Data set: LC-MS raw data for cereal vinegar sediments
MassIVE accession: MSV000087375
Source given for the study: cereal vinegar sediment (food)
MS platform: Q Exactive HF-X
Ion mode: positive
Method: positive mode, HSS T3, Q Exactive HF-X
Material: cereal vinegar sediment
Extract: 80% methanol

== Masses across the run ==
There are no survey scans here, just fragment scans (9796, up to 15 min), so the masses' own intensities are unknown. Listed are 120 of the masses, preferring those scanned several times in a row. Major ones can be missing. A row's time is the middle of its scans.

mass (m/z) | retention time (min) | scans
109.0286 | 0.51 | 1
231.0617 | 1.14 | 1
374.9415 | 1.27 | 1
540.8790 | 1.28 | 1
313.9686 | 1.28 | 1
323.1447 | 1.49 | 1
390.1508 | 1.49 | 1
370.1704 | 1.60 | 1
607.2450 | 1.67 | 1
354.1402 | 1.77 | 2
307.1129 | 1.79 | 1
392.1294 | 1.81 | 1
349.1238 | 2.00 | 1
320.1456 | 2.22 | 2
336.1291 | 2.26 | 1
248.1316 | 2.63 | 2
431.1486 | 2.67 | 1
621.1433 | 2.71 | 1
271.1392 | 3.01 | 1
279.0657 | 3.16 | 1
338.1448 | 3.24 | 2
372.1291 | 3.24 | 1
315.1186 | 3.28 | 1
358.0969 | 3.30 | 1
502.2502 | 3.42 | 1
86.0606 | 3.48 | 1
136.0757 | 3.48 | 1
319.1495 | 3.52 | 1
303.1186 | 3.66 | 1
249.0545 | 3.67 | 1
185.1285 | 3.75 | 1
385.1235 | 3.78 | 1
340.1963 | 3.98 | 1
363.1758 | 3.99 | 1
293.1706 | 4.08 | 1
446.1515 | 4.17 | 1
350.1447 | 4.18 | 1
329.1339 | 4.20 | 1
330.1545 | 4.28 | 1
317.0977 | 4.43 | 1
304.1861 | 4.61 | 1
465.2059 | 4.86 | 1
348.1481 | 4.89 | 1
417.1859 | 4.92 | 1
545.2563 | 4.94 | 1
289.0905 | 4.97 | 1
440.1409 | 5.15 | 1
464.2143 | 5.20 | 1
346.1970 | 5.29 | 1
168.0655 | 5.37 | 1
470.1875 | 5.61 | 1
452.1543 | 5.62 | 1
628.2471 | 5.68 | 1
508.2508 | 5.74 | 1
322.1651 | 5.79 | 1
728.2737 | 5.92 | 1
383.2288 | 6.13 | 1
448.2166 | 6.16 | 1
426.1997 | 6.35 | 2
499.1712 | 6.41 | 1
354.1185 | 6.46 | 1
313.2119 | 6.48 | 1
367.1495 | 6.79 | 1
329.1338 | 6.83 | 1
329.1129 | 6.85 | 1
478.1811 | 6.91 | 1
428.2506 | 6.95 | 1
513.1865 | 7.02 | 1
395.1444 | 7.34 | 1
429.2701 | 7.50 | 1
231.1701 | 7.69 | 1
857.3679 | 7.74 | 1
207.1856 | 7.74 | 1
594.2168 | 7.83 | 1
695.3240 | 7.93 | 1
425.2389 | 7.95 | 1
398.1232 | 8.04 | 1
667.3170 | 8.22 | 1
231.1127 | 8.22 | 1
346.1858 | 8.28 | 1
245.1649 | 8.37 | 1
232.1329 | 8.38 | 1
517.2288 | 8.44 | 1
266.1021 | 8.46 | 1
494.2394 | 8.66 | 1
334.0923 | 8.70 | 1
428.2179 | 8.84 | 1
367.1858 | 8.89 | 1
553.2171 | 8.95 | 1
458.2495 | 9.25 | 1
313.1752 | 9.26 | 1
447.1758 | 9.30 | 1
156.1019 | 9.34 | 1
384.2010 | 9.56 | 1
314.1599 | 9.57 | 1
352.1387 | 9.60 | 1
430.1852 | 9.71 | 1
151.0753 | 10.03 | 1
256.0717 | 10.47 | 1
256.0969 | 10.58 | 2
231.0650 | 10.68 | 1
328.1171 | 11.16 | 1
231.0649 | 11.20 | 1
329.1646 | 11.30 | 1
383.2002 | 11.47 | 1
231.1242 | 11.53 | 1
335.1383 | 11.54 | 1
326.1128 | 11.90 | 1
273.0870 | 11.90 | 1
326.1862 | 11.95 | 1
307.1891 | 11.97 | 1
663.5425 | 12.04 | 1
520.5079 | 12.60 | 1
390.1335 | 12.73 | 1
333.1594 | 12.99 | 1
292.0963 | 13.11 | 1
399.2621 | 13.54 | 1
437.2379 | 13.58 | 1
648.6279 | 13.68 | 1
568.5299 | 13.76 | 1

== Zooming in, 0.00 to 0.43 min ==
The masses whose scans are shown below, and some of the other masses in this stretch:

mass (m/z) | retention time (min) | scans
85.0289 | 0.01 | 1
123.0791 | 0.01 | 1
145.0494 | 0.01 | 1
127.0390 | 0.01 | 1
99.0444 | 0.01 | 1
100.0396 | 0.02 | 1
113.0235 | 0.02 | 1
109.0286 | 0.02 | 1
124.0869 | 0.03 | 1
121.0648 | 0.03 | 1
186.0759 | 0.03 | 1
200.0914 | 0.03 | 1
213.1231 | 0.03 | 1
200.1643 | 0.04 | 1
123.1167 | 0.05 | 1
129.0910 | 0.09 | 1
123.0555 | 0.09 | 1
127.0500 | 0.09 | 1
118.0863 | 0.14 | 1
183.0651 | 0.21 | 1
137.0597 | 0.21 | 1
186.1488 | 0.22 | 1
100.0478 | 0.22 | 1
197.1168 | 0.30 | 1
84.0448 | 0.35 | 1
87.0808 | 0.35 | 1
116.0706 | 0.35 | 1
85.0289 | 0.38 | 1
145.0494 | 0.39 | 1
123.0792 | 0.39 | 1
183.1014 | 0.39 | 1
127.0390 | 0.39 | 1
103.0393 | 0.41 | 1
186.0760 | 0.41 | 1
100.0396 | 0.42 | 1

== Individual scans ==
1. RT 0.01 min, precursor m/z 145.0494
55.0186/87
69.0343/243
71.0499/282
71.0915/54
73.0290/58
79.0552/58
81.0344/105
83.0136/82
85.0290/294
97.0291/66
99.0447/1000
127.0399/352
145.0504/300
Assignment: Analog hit: Monomethyl glutaric acid | COC(=O)CCCC(=O)O | [M+H-H2O]+ | delta +15.9949 | +O. 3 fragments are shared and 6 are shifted. Ion formula C6H9O4+. Most simply an extra oxygen (hydroxylated or oxidized form), position undetermined. The formula is firmer than the structure.
Fragment ions: 145.0504 C6H9O4+ precursor | 127.0399 C6H7O3+ loss of H2O | 99.0447 C5H7O2+ loss of CH2O2 | 97.0291 C5H5O2+ loss of CH4O2 | 85.0290 C4H5O2+ loss of C2H4O2 | 81.0344 C5H5O+ loss of CH2O2 + H2O | 73.0290 C3H5O2+ loss of C3H4O2 | 71.0499 C4H7O+ loss of C2H2O3 | 69.0343 C4H5O+ loss of C2H4O3 | 55.0186 C3H3O+ loss of C3H6O3

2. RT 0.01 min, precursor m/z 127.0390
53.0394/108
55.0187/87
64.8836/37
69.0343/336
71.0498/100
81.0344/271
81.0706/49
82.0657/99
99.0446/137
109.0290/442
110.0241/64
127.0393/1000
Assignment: Composition C6H7O3+; not identified further. Confidence 1.00.
Fragment ions: 127.0393 C6H7O3+ precursor | 109.0290 C6H5O2+ loss of H2O | 99.0446 C5H7O2+ loss of CO | 81.0344 C5H5O+ loss of CH2O2 | 71.0498 C4H7O+ loss of C2O2 | 69.0343 C4H5O+ loss of C2H2O2 | 55.0187 C3H3O+ loss of C3H4O2 | 53.0394 C4H5+ loss of C2H2O3

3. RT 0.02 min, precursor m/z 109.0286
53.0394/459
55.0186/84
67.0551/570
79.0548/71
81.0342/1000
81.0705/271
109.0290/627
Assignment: Composition C6H5O2+; not identified further. Confidence 1.00.
Fragment ions: 109.0290 C6H5O2+ precursor | 81.0342 C5H5O+ loss of CO | 55.0186 C3H3O+ loss of C3H2O | 53.0394 C4H5+ loss of C2O2
Ranked candidates: 5-Hydroxymethyl-2-furancarboxaldehyde, O=Cc1ccc(CO)o1 as [M+H-H2O]+, p=21% | 1,4-benzoquinone, O=C1C=CC(=O)C=C1 as [M+H]+, p=4% | something else, p=75%

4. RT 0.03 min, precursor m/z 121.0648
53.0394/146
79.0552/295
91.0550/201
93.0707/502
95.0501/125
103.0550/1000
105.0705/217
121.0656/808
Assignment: Composition C8H9O+; not identified further. Confidence 1.00. Likely class: Benzene and substituted derivatives.
Fragment ions: 121.0656 C8H9O+ precursor | 103.0550 C8H7+ loss of H2O | 95.0501 C6H7O+ loss of C2H2 | 93.0707 C7H9+ loss of CO | 91.0550 C7H7+ loss of CH2O | 79.0552 C6H7+ loss of C2H2O | 53.0394 C4H5+ loss of C4H4O

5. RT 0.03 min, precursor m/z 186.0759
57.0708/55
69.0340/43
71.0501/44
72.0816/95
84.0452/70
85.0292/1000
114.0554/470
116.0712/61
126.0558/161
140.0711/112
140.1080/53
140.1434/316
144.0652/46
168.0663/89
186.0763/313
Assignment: Composition C8H12NO4+; not identified further. Confidence 0.99.
Fragment ions: 186.0763 C8H12NO4+ precursor | 168.0663 C8H10NO3+ loss of H2O | 144.0652 C6H10NO3+ loss of C2H2O | 140.0711 C7H10NO2+ loss of CH2O2 | 126.0558 C6H8NO2+ loss of C2H4O2 | 116.0712 C5H10NO2+ loss of C3H2O2 | 114.0554 C5H8NO2+ loss of C3H4O2 | 85.0292 C4H5O2+ | 84.0452 C4H6NO+ | 72.0816 C4H10N+ | 71.0501 C4H7O+ | 69.0340 C4H5O+ | 57.0708 C4H9+

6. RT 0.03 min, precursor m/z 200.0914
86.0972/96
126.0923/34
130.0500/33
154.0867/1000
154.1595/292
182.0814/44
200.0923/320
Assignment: Composition C9H14NO4+; not identified further. Confidence 1.00. Likely class: Carboxylic acids and derivatives.
Fragment ions: 200.0923 C9H14NO4+ precursor | 182.0814 C9H12NO3+ loss of H2O | 154.0867 C8H12NO2+ loss of CH2O2 | 86.0972 C5H12N+

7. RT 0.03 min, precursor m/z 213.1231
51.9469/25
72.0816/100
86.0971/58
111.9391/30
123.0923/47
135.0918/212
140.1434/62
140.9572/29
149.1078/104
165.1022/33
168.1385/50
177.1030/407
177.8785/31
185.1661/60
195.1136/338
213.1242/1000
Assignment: Likely formula C10H16N2O3 ([M+H]+, ion C10H17N2O3+). Confidence 0.95. Likely class: Diazines.
Fragment ions: 213.1242 C10H17N2O3+ precursor | 195.1136 C10H15N2O2+ loss of H2O | 177.1030 C10H13N2O+ loss of 2 H2O | 165.1022 C9H13N2O+ loss of CH4O2 | 149.1078 C9H13N2+ loss of CH2O2 + H2O | 135.0918 C8H11N2+ loss of C2H6O3 | 123.0923 C7H11N2+ loss of C3H6O3 | 86.0971 C5H12N+ | 72.0816 C4H10N+
Ranked candidates for C10H16N2O3 [M+H]+: Cc1cnc(C)c(CC(O)C(O)CO)n1 (in silico), p=8% | 4-(5,6-dimethylpyrazin-2-yl)butane-1,2,3-triol, Cc1ncc(CC(O)C(O)CO)nc1C, p=7% | Cc1cnc(CC(O)C(O)CO)c(C)n1 (in silico), p=4% | something else, p=81%

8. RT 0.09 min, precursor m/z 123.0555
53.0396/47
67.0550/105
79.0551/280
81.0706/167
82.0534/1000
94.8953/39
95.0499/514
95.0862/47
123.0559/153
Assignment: Composition C6H7N2O+; not identified further. Confidence 0.95.
Fragment ions: 123.0559 C6H7N2O+ precursor | 67.0550 C5H7+ loss of CN2O | 53.0396 C4H5+ loss of C2H2N2O

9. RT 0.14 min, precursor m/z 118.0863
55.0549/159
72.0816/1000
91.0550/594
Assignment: Composition C5H12NO2+; not identified further. Confidence 1.00. Likely class: Carboxylic acids and derivatives.
Fragment ions: 72.0816 C4H10N+ loss of CH2O2 | 55.0549 C4H7+ loss of CH5NO2

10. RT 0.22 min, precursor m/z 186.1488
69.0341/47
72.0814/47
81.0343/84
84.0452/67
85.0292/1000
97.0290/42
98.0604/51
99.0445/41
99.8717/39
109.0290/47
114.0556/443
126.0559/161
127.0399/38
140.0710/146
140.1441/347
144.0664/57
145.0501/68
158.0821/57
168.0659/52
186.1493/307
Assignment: Likely formula C10H19NO2 ([M+H]+, ion C10H20NO2+). Confidence 0.95.
Fragment ions: 186.1493 C10H20NO2+ precursor | 140.1441 C9H18N+ loss of CH2O2 | 114.0556 C5H8NO2+ loss of C5H12 | 99.0445 C5H7O2+ loss of C5H13N | 98.0604 C5H8NO+ loss of C5H12O | 97.0290 C5H5O2+ | 85.0292 C4H5O2+ | 84.0452 C4H6NO+ | 81.0343 C5H5O+ | 72.0814 C4H10N+ | 69.0341 C4H5O+

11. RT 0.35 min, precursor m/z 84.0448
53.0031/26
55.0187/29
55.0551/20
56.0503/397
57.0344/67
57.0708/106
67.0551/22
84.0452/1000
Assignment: Likely formula C4H5NO ([M+H]+, ion C4H6NO+). Confidence 0.84.
Fragment ions: 84.0452 C4H6NO+ precursor | 57.0344 C3H5O+ loss of HCN | 56.0503 C3H6N+ loss of CO | 55.0187 C3H3O+ loss of CH3N | 53.0031 C3HO+ loss of CH5N

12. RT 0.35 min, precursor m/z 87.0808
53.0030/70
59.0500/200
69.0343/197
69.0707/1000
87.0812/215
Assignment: Likely formula C5H10O ([M+H]+, ion C5H11O+). Confidence 0.93. Likely class: Organooxygen compounds.
Fragment ions: 87.0812 C5H11O+ precursor | 69.0707 C5H9+ loss of H2O | 59.0500 C3H7O+ loss of C2H4
Ranked candidates for C5H10O [M+H]+: 2-methyl-3-buten-2-ol, C=CC(C)(C)O, p=36% | Cyclopentanol, OC1CCCC1, p=8% | 2-Pentanone, CCCC(C)=O, p=3% | Isovaleraldehyde, CC(C)CC=O, p=3% | 2-methylbutanal, CCC(C)C=O, p=3% | something else, p=47%

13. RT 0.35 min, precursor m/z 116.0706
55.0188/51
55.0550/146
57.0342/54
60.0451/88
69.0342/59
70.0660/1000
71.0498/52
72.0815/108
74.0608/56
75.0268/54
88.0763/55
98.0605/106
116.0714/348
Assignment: Composition C5H10NO2+; not identified further. Confidence 1.00.
Fragment ions: 116.0714 C5H10NO2+ precursor | 98.0605 C5H8NO+ loss of H2O | 88.0763 C4H10NO+ loss of CO | 74.0608 C3H8NO+ loss of C2H2O | 72.0815 C4H10N+ loss of CO2 | 71.0498 C4H7O+ loss of CH3NO | 70.0660 C4H8N+ loss of CH2O2 | 69.0342 C4H5O+ loss of CH5NO | 60.0451 C2H6NO+ loss of C3H4O | 57.0342 C3H5O+ loss of C2H5NO | 55.0550 C4H7+ loss of CH3NO2 | 55.0188 C3H3O+ loss of C2H7NO

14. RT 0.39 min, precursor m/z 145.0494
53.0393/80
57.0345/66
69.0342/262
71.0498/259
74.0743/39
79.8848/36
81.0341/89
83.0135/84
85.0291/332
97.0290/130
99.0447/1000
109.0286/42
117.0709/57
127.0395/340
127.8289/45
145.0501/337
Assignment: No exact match. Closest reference: Monomethyl glutaric acid, COC(=O)CCCC(=O)O ([M+H-H2O]+ 129.0546), shifted by +15.9949 (+O). 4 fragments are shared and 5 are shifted. Ion formula C6H9O4+. Suggests an extra oxygen (hydroxylated or oxidized form). Treat the relationship as a lead only.
Fragment ions: 145.0501 C6H9O4+ precursor | 127.0395 C6H7O3+ loss of H2O | 99.0447 C5H7O2+ loss of CH2O2 | 97.0290 C5H5O2+ loss of CH4O2 | 85.0291 C4H5O2+ loss of C2H4O2 | 81.0341 C5H5O+ loss of CH2O2 + H2O | 71.0498 C4H7O+ loss of C2H2O3 | 69.0342 C4H5O+ loss of C2H4O3 | 57.0345 C3H5O+ loss of C3H4O3 | 53.0393 C4H5+ loss of C2H4O4

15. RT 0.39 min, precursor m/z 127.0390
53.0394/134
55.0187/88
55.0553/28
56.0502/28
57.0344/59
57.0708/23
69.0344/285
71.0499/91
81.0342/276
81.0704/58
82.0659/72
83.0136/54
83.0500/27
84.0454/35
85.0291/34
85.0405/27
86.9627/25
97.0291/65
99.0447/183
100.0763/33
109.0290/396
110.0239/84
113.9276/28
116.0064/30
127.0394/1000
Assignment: Composition C6H7O3+; not identified further. Confidence 1.00.
Fragment ions: 127.0394 C6H7O3+ precursor | 109.0290 C6H5O2+ loss of H2O | 99.0447 C5H7O2+ loss of CO | 97.0291 C5H5O2+ loss of CH2O | 85.0291 C4H5O2+ loss of C2H2O | 83.0500 C5H7O+ loss of CO2 | 83.0136 C4H3O2+ loss of C2H4O | 81.0342 C5H5O+ loss of CH2O2 | 71.0499 C4H7O+ loss of C2O2 | 69.0344 C4H5O+ loss of C2H2O2 | 57.0344 C3H5O+ loss of C3H2O2 | 55.0553 C4H7+ loss of C2O3 | 55.0187 C3H3O+ loss of C3H4O2 | 53.0394 C4H5+ loss of C2H2O3

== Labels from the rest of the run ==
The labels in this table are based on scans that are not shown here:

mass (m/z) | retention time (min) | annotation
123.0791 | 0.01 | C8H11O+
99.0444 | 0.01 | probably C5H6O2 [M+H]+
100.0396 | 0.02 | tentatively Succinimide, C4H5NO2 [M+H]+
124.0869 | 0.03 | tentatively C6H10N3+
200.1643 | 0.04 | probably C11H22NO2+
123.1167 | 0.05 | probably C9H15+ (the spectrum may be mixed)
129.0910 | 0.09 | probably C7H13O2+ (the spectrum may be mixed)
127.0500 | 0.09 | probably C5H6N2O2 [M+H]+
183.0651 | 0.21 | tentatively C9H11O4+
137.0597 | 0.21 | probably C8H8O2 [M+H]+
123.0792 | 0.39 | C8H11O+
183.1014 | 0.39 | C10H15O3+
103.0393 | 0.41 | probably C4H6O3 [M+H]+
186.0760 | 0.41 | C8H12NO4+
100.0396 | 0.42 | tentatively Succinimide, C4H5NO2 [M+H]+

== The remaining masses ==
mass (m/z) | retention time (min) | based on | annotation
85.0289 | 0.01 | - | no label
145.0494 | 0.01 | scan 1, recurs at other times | C6H9O4+ (perhaps background, or a peak's tail)
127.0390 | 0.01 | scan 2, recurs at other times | C6H7O3+ (perhaps background, or a peak's tail)
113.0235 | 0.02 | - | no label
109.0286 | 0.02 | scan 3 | C6H5O2+
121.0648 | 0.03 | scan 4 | C8H9O+
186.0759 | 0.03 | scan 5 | C8H12NO4+
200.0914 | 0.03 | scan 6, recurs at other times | C9H14NO4+ (perhaps background, or a peak's tail)
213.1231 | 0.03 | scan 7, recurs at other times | probably C10H16N2O3 [M+H]+ (perhaps background, or a peak's tail)
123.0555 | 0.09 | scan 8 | C6H7N2O+
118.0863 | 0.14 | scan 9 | C5H12NO2+
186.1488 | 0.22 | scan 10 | probably C10H19NO2 [M+H]+
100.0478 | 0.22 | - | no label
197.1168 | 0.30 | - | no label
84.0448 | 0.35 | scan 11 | probably C4H5NO [M+H]+
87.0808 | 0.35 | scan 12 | probably C5H10O [M+H]+
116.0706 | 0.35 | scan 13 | C5H10NO2+
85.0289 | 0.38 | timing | probably [M+H-H2O]+ of the molecule that gives 103.0393 (C4H6O3)
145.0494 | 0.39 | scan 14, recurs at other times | C6H9O4+ (perhaps background, or a peak's tail)
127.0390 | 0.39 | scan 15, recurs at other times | C6H7O3+ (perhaps background, or a peak's tail)

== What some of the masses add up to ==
- At 0.41 min, 2 masses probably come from one molecule, C4H6O3: 103.0393 [M+H]+ and 85.0289 [M+H-H2O]+.